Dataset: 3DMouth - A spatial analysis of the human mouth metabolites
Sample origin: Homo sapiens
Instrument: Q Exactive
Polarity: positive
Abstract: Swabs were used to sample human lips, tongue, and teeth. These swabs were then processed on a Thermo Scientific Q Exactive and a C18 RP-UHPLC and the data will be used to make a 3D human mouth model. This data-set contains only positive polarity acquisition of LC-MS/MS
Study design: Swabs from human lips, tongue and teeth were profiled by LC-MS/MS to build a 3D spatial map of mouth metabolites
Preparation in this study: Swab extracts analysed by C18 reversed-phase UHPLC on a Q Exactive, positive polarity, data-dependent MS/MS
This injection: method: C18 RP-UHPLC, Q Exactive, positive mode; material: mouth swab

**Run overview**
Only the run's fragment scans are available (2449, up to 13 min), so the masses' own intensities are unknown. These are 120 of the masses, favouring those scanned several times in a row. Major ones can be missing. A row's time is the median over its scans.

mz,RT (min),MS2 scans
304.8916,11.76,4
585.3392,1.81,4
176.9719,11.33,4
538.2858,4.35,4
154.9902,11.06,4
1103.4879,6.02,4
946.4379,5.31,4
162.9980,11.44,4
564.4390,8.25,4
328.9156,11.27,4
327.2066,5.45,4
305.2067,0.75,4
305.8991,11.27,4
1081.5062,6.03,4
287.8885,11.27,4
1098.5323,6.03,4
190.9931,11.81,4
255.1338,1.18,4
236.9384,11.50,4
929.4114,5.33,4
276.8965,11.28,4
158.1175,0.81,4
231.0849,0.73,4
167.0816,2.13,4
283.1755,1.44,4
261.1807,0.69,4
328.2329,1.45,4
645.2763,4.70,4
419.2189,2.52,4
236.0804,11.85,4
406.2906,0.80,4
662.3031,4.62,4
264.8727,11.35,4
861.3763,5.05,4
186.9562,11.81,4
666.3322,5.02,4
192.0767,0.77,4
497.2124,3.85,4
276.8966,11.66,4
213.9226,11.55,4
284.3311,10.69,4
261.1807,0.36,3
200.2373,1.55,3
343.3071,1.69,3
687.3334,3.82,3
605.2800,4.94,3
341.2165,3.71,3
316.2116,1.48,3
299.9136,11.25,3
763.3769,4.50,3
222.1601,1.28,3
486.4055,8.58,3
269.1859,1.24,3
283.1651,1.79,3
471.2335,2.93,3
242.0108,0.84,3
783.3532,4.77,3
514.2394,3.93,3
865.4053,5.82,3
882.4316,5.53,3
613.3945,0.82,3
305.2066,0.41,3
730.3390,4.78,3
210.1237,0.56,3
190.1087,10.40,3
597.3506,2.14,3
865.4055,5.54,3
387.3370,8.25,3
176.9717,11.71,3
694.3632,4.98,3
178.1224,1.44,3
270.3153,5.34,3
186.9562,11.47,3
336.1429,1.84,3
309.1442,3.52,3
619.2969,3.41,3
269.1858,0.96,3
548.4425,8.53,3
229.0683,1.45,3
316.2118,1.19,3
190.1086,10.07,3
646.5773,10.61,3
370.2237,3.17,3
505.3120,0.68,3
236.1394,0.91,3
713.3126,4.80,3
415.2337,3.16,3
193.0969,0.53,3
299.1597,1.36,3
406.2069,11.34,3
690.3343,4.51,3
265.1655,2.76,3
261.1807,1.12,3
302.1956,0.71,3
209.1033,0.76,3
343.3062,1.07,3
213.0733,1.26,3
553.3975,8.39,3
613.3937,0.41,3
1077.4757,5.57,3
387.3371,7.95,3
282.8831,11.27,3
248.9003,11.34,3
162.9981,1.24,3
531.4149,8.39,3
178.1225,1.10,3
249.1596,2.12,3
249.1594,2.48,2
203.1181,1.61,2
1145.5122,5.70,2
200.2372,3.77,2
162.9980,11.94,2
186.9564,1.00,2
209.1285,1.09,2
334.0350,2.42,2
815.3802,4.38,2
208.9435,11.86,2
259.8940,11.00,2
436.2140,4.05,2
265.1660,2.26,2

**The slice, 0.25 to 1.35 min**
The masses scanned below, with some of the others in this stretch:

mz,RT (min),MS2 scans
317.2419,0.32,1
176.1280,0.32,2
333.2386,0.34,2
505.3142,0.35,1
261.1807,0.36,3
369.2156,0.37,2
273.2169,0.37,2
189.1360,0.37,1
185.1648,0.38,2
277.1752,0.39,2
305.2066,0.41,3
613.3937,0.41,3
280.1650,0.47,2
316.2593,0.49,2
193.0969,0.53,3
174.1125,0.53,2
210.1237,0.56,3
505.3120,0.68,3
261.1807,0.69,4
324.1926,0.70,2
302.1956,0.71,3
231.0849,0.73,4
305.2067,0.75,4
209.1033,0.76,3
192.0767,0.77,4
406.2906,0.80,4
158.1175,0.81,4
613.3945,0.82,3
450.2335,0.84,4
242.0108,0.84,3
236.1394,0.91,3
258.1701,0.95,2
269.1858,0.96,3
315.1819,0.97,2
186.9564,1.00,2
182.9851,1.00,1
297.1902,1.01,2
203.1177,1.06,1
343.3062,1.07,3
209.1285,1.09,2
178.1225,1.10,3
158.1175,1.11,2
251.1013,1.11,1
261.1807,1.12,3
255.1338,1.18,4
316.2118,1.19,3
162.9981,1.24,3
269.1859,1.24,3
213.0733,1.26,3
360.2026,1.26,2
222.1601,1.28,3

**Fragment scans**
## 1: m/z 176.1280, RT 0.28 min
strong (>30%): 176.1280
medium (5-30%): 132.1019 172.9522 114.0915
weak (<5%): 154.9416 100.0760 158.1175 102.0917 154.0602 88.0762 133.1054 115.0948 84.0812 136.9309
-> C8H18NO3+; most likely C8H17NO3 as [M+H]+. No structure assigned. Confidence 0.78.
Ranked candidates for C8H18NO3 [M]+: 0.10 2-[4-(2-hydroxyethyl)morpholin-4-ium-4-yl]ethanol, OCC[N+]1(CCO)CCOCC1 | 0.90 other
Peak assignments: m/z 84.0812 C5H10N+ loss of C3H8O3 | m/z 88.0762 C4H10NO+ loss of C4H8O2 | m/z 100.0760 C5H10NO+ loss of C3H8O2 | m/z 102.0917 C5H12NO+ loss of C3H6O2 | m/z 114.0915 C6H12NO+ loss of C2H6O2 | m/z 132.1019 C6H14NO2+ loss of C2H4O | m/z 158.1175 C8H16NO2+ loss of H2O | m/z 176.1280 C8H18NO3+ precursor

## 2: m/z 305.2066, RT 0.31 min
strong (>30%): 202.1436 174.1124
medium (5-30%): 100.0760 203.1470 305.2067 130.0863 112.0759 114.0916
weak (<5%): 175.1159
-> Tentative formulas, best first: C14H29N2O5+, score 0.37.

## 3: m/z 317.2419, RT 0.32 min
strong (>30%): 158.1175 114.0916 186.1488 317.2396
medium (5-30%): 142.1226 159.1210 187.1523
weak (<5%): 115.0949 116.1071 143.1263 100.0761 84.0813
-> Tentative formulas, best first: C16H33N2O4+, score 0.25.

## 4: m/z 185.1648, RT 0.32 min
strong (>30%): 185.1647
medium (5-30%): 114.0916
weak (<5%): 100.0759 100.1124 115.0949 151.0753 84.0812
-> Ion formula probably C10H21N2O+. Confidence 0.81.
Peak assignments: m/z 84.0812 C5H10N+ | m/z 100.0759 C5H10NO+ loss of C5H11N | m/z 100.1124 C6H14N+ loss of C4H7NO | m/z 114.0916 C6H12NO+ loss of C4H9N | m/z 185.1647 C10H21N2O+ precursor

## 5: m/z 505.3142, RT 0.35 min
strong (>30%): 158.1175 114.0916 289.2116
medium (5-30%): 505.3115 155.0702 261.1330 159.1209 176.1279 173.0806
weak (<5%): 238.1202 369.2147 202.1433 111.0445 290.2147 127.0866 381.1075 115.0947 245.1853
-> Ion formula probably C24H45N2O9+. Confidence 0.50.
Peak assignments: m/z 114.0916 C6H12NO+ | m/z 158.1175 C8H16NO2+ | m/z 176.1279 C8H18NO3+ | m/z 261.1330 C12H21O6+ | m/z 289.2116 C14H29N2O4+ | m/z 505.3115 C24H45N2O9+ precursor

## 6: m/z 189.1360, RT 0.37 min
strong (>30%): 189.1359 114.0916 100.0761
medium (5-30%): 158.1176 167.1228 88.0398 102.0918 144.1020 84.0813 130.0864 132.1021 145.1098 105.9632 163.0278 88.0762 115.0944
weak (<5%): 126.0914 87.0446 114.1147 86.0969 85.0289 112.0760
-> Ion formula probably C7H17N4O2+. This spectrum alone may not be enough to confirm it. Confidence 0.54.
Peak assignments: m/z 84.0813 C5H10N+ | m/z 87.0446 C4H7O2+ | m/z 88.0398 C3H6NO2+ | m/z 88.0762 C4H10NO+ | m/z 100.0761 C5H10NO+ loss of C2H7N3O | m/z 102.0918 C5H12NO+ loss of C2H5N3O | m/z 114.0916 C6H12NO+ loss of CH5N3O | m/z 130.0864 C6H12NO2+ loss of CH5N3 | m/z 132.1021 C6H14NO2+ loss of CH3N3 | m/z 145.1098 C5H13N4O+ loss of C2H4O | m/z 189.1359 C7H17N4O2+ precursor

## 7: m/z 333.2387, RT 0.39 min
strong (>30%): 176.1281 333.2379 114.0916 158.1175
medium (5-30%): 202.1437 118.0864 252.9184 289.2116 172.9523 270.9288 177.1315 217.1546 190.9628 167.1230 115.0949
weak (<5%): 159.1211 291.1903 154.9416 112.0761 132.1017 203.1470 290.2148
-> Ion formula probably C16H33N2O5+. Another ion of the same compound would help confirm this. Confidence 0.67.
Peak assignments: m/z 114.0916 C6H12NO+ | m/z 118.0864 C5H12NO2+ | m/z 158.1175 C8H16NO2+ | m/z 176.1281 C8H18NO3+ | m/z 202.1437 C10H20NO3+ | m/z 217.1546 C10H21N2O3+ | m/z 289.2116 C14H29N2O4+ loss of C2H4O | m/z 333.2379 C16H33N2O5+ precursor

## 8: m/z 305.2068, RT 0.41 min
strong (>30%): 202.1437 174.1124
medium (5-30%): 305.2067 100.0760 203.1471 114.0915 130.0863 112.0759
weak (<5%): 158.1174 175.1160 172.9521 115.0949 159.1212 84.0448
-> Tentative formulas, best first: C14H29N2O5+, score 0.80. Top candidate: [M+H]+ of C14H28N2O5. Under C14H29N2O5+: assigned product ions: 202.1437 C10H20NO3+, 174.1124 C8H16NO3+, 158.1174 C8H16NO2+, 130.0863 C6H12NO2+, 114.0915 C6H12NO+, 112.0759 C6H10NO+, 100.0760 C5H10NO+.

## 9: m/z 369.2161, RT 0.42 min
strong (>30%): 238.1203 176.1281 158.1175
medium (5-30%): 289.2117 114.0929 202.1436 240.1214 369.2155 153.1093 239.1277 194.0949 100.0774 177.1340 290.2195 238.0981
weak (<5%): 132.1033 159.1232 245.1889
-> Small ions: 114.0929 C6H12NO+, 100.0774 C5H10NO+.

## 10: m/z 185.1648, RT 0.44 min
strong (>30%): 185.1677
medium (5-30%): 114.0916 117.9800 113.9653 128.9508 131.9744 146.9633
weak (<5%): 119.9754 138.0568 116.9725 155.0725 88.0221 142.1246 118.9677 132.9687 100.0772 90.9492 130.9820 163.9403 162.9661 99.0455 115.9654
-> Ion formula probably C10H21N2O+.

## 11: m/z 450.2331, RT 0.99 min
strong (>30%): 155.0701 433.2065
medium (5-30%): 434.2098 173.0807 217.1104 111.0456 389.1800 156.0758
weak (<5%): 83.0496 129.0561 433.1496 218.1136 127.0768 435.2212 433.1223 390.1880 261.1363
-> [M+NH4]+ of C20H32O10, probably 1,4,7,14,17,20-hexaoxacyclohexacosane-8,13,21,26-tetrone, O=C1CCCCC(=O)OCCOCCOC(=O)CCCCC(=O)OCCOCCO1. Confidence 0.74. Likely class: Carboxylic acids and derivatives.
Ranked candidates for C20H32O10 [M+NH4]+: 0.74 1,4,7,14,17,20-hexaoxacyclohexacosane-8,13,21,26-tetrone, O=C1CCCCC(=O)OCCOCCOC(=O)CCCCC(=O)OCCOCCO1 | 0.26 other
Peak assignments: m/z 83.0496 C5H7O+ | m/z 111.0456 C6H7O2+ | m/z 129.0561 C6H9O3+ | m/z 389.1800 C18H29O9+ loss of C2H7NO | m/z 433.2065 C20H33O10+ loss of NH3

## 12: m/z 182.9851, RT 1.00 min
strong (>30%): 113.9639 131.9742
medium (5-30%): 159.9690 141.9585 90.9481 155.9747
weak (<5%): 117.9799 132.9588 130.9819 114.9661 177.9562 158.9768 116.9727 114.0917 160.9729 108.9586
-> Likely inorganic or metal-containing ion. Confidence 0.80.

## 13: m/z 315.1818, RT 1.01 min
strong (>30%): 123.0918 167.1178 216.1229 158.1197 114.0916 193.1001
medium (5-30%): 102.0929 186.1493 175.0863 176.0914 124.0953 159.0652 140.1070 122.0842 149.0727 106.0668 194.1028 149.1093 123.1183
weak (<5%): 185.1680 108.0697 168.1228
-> Ion formula probably C16H27O6+. This spectrum alone may not be enough to confirm it. Much of the strong signal is not assigned to this ion.

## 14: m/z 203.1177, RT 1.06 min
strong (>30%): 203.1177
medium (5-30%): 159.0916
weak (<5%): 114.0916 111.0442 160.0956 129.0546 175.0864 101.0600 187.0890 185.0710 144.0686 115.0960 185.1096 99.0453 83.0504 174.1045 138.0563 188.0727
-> Ion formula probably C12H15N2O+. Confidence 0.75.
Peak assignments: m/z 83.0504 C5H7O+ | m/z 114.0916 C6H12NO+ loss of C6H3N | m/z 159.0916 C10H11N2+ loss of C2H4O | m/z 175.0864 C10H11N2O+ loss of C2H4 | m/z 185.1096 C12H13N2+ loss of H2O | m/z 187.0890 C11H11N2O+ loss of CH4 | m/z 203.1177 C12H15N2O+ precursor

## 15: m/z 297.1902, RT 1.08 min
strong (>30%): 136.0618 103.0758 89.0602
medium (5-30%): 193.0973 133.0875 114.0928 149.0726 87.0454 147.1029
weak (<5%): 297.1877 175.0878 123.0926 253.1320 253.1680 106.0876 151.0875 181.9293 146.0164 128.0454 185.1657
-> Ion formula C13H29O7+; adduct and structure open. This scan alone may not settle the call. Much of the strong signal is not assigned to this ion.

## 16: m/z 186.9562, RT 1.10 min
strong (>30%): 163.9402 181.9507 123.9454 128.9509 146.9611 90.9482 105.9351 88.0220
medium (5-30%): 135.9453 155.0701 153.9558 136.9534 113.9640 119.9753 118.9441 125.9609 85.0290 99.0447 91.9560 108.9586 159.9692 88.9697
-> Likely inorganic or metal-containing ion. Confidence 0.80.

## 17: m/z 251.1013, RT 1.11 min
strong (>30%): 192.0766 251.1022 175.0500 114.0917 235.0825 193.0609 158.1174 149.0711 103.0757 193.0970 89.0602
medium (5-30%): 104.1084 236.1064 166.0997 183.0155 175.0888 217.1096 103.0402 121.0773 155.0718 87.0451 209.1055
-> Ion formula probably C10H16N2NaO4+. Another ion of the same compound would help confirm this. Confidence 0.52.
Peak assignments: m/z 87.0451 C4H7O2+ | m/z 89.0602 C4H9O2+ | m/z 103.0402 C4H7O3+ | m/z 103.0757 C5H11O2+ | m/z 104.1084 C5H14NO+ | m/z 114.0917 C6H12NO+ | m/z 121.0773 C7H9N2+ | m/z 149.0711 C8H9N2O+ | m/z 158.1174 C8H16NO2+ loss of C2NNaO2 | m/z 175.0888 C10H11N2O+ | m/z 251.1022 C10H16N2NaO4+ precursor

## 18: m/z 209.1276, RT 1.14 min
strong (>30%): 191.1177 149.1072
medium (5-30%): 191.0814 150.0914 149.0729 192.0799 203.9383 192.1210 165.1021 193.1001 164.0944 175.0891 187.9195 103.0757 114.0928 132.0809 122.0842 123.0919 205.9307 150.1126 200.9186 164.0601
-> Ion formula probably C11H17N2O2+. Confidence 0.59.
Peak assignments: m/z 103.0757 C5H11O2+ | m/z 114.0928 C6H12NO+ loss of C5H5NO | m/z 123.0919 C7H11N2+ loss of C4H6O2 | m/z 132.0809 C9H10N+ loss of C2H7NO2 | m/z 149.0729 C8H9N2O+ loss of C3H8O | m/z 149.1072 C9H13N2+ loss of C2H4O2 | m/z 150.0914 C9H12NO+ loss of C2H5NO | m/z 165.1021 C9H13N2O+ loss of C2H4O | m/z 175.0891 C10H11N2O+ | m/z 191.1177 C11H15N2O+ loss of H2O

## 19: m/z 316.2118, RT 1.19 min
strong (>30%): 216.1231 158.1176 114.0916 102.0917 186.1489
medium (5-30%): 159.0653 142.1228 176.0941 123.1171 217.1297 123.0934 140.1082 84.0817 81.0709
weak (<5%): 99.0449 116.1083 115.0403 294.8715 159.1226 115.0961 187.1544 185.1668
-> Tentative formulas, best first: C16H30NO5+, score 0.66. Top candidate: [M+H]+ of C16H29NO5. Under C16H30NO5+: fragments: 216.1231 C10H18NO4+, 186.1489 C10H20NO2+, 176.0941 C7H14NO4+, 159.0653 C7H11O4+, 158.1176 C8H16NO2+, 142.1228 C8H16NO+, 140.1082 C8H14NO+, 123.1171 C9H15+, 114.0916 C6H12NO+, 102.0917 C5H12NO+, 99.0449 C5H7O2+, 84.0817 C5H10N+, 81.0709 C6H9+.

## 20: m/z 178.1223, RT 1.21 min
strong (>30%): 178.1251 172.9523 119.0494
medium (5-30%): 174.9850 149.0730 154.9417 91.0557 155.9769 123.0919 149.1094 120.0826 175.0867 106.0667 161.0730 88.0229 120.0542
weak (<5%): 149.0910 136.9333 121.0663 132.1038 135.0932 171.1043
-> Ion formula C11H16NO+; adduct and structure open.

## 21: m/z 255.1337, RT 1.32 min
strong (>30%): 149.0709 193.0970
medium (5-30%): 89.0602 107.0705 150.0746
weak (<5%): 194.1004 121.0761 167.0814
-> Tentatively Cc1ccc(NC(=O)OCCOCCO)cc1N or a related isomer (C12H18N2O4, [M+H]+). Confidence 0.51. Likely class: Benzene and substituted derivatives.
Ranked candidates for C12H18N2O4 [M+H]+: 0.39 Cc1ccc(NC(=O)OCCOCCO)cc1N | 0.21 Cc1ccc(N)cc1NC(=O)OCCOCCO | 0.15 Cc1c(N)cccc1NC(=O)OCCOCCO | 0.25 other
Peak assignments: m/z 89.0602 C4H9O2+ | m/z 107.0705 C4H11O3+ | m/z 121.0761 C7H9N2+ | m/z 149.0709 C8H9N2O+ | m/z 167.0814 C8H11N2O2+ loss of C4H8O2 | m/z 193.0970 C10H13N2O2+ loss of C2H6O2

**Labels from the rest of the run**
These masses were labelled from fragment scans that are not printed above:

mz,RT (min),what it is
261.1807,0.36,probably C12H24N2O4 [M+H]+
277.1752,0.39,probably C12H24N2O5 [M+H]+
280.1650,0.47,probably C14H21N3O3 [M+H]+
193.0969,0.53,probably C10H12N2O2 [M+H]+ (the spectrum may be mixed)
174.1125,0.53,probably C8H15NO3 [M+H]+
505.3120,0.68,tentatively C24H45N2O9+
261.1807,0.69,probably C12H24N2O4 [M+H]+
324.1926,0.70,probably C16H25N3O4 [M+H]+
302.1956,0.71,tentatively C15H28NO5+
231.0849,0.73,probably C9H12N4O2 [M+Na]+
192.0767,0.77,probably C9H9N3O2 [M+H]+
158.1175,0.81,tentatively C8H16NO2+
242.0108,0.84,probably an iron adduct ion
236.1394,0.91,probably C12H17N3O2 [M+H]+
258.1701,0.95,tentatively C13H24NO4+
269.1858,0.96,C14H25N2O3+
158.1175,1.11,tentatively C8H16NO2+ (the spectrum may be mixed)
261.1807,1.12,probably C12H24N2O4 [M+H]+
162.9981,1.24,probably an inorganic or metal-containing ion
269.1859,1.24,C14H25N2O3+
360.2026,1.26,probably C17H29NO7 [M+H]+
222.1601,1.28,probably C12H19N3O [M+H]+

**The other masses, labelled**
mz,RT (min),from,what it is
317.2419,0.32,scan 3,not assigned
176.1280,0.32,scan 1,probably C8H17NO3 [M+H]+
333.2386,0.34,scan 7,tentatively C16H33N2O5+
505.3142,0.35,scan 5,tentatively C24H45N2O9+
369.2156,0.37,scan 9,not assigned
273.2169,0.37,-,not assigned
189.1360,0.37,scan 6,tentatively C7H17N4O2+
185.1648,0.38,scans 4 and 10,tentatively C10H21N2O+
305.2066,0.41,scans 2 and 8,not assigned
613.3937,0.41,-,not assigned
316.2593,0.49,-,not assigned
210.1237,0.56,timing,probably [M+NH4]+ of the molecule that gives 193.0969 (C10H12N2O2)
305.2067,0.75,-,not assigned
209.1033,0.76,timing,probably [M+NH4]+ of the molecule that gives 192.0767 (C9H9N3O2)
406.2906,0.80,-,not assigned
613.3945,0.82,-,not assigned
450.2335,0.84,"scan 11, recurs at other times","likely 1,4,7,14,17,20-hexaoxacyclohexacosane-8,13,21,26-tetrone, C20H32O10 [M+NH4]+, usually a lab contaminant (perhaps background, or a peak's tail)"
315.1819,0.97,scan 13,tentatively C16H27O6+ (the spectrum may be mixed)
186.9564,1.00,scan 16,probably an inorganic or metal-containing ion
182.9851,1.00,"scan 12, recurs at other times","probably an inorganic or metal-containing ion (perhaps background, or a peak's tail)"
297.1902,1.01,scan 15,probably C13H29O7+ (the spectrum may be mixed)
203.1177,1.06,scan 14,tentatively C12H15N2O+
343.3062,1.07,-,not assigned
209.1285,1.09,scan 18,tentatively C11H17N2O2+
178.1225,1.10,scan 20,probably C11H16NO+
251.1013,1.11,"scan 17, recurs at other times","tentatively C10H16N2NaO4+ (perhaps background, or a peak's tail)"
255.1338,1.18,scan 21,"tentatively Cc1ccc(NC(=O)OCCOCCO)cc1N or an isomer, C12H18N2O4 [M+H]+"
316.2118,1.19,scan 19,not assigned
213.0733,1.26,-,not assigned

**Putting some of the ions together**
- At 0.53 min, 2 masses probably come from one molecule, C10H12N2O2: 193.0969 [M+H]+ and 210.1237 [M+NH4]+.
- At 0.77 min, 2 masses probably come from one molecule, C9H9N3O2: 192.0767 [M+H]+ and 209.1033 [M+NH4]+.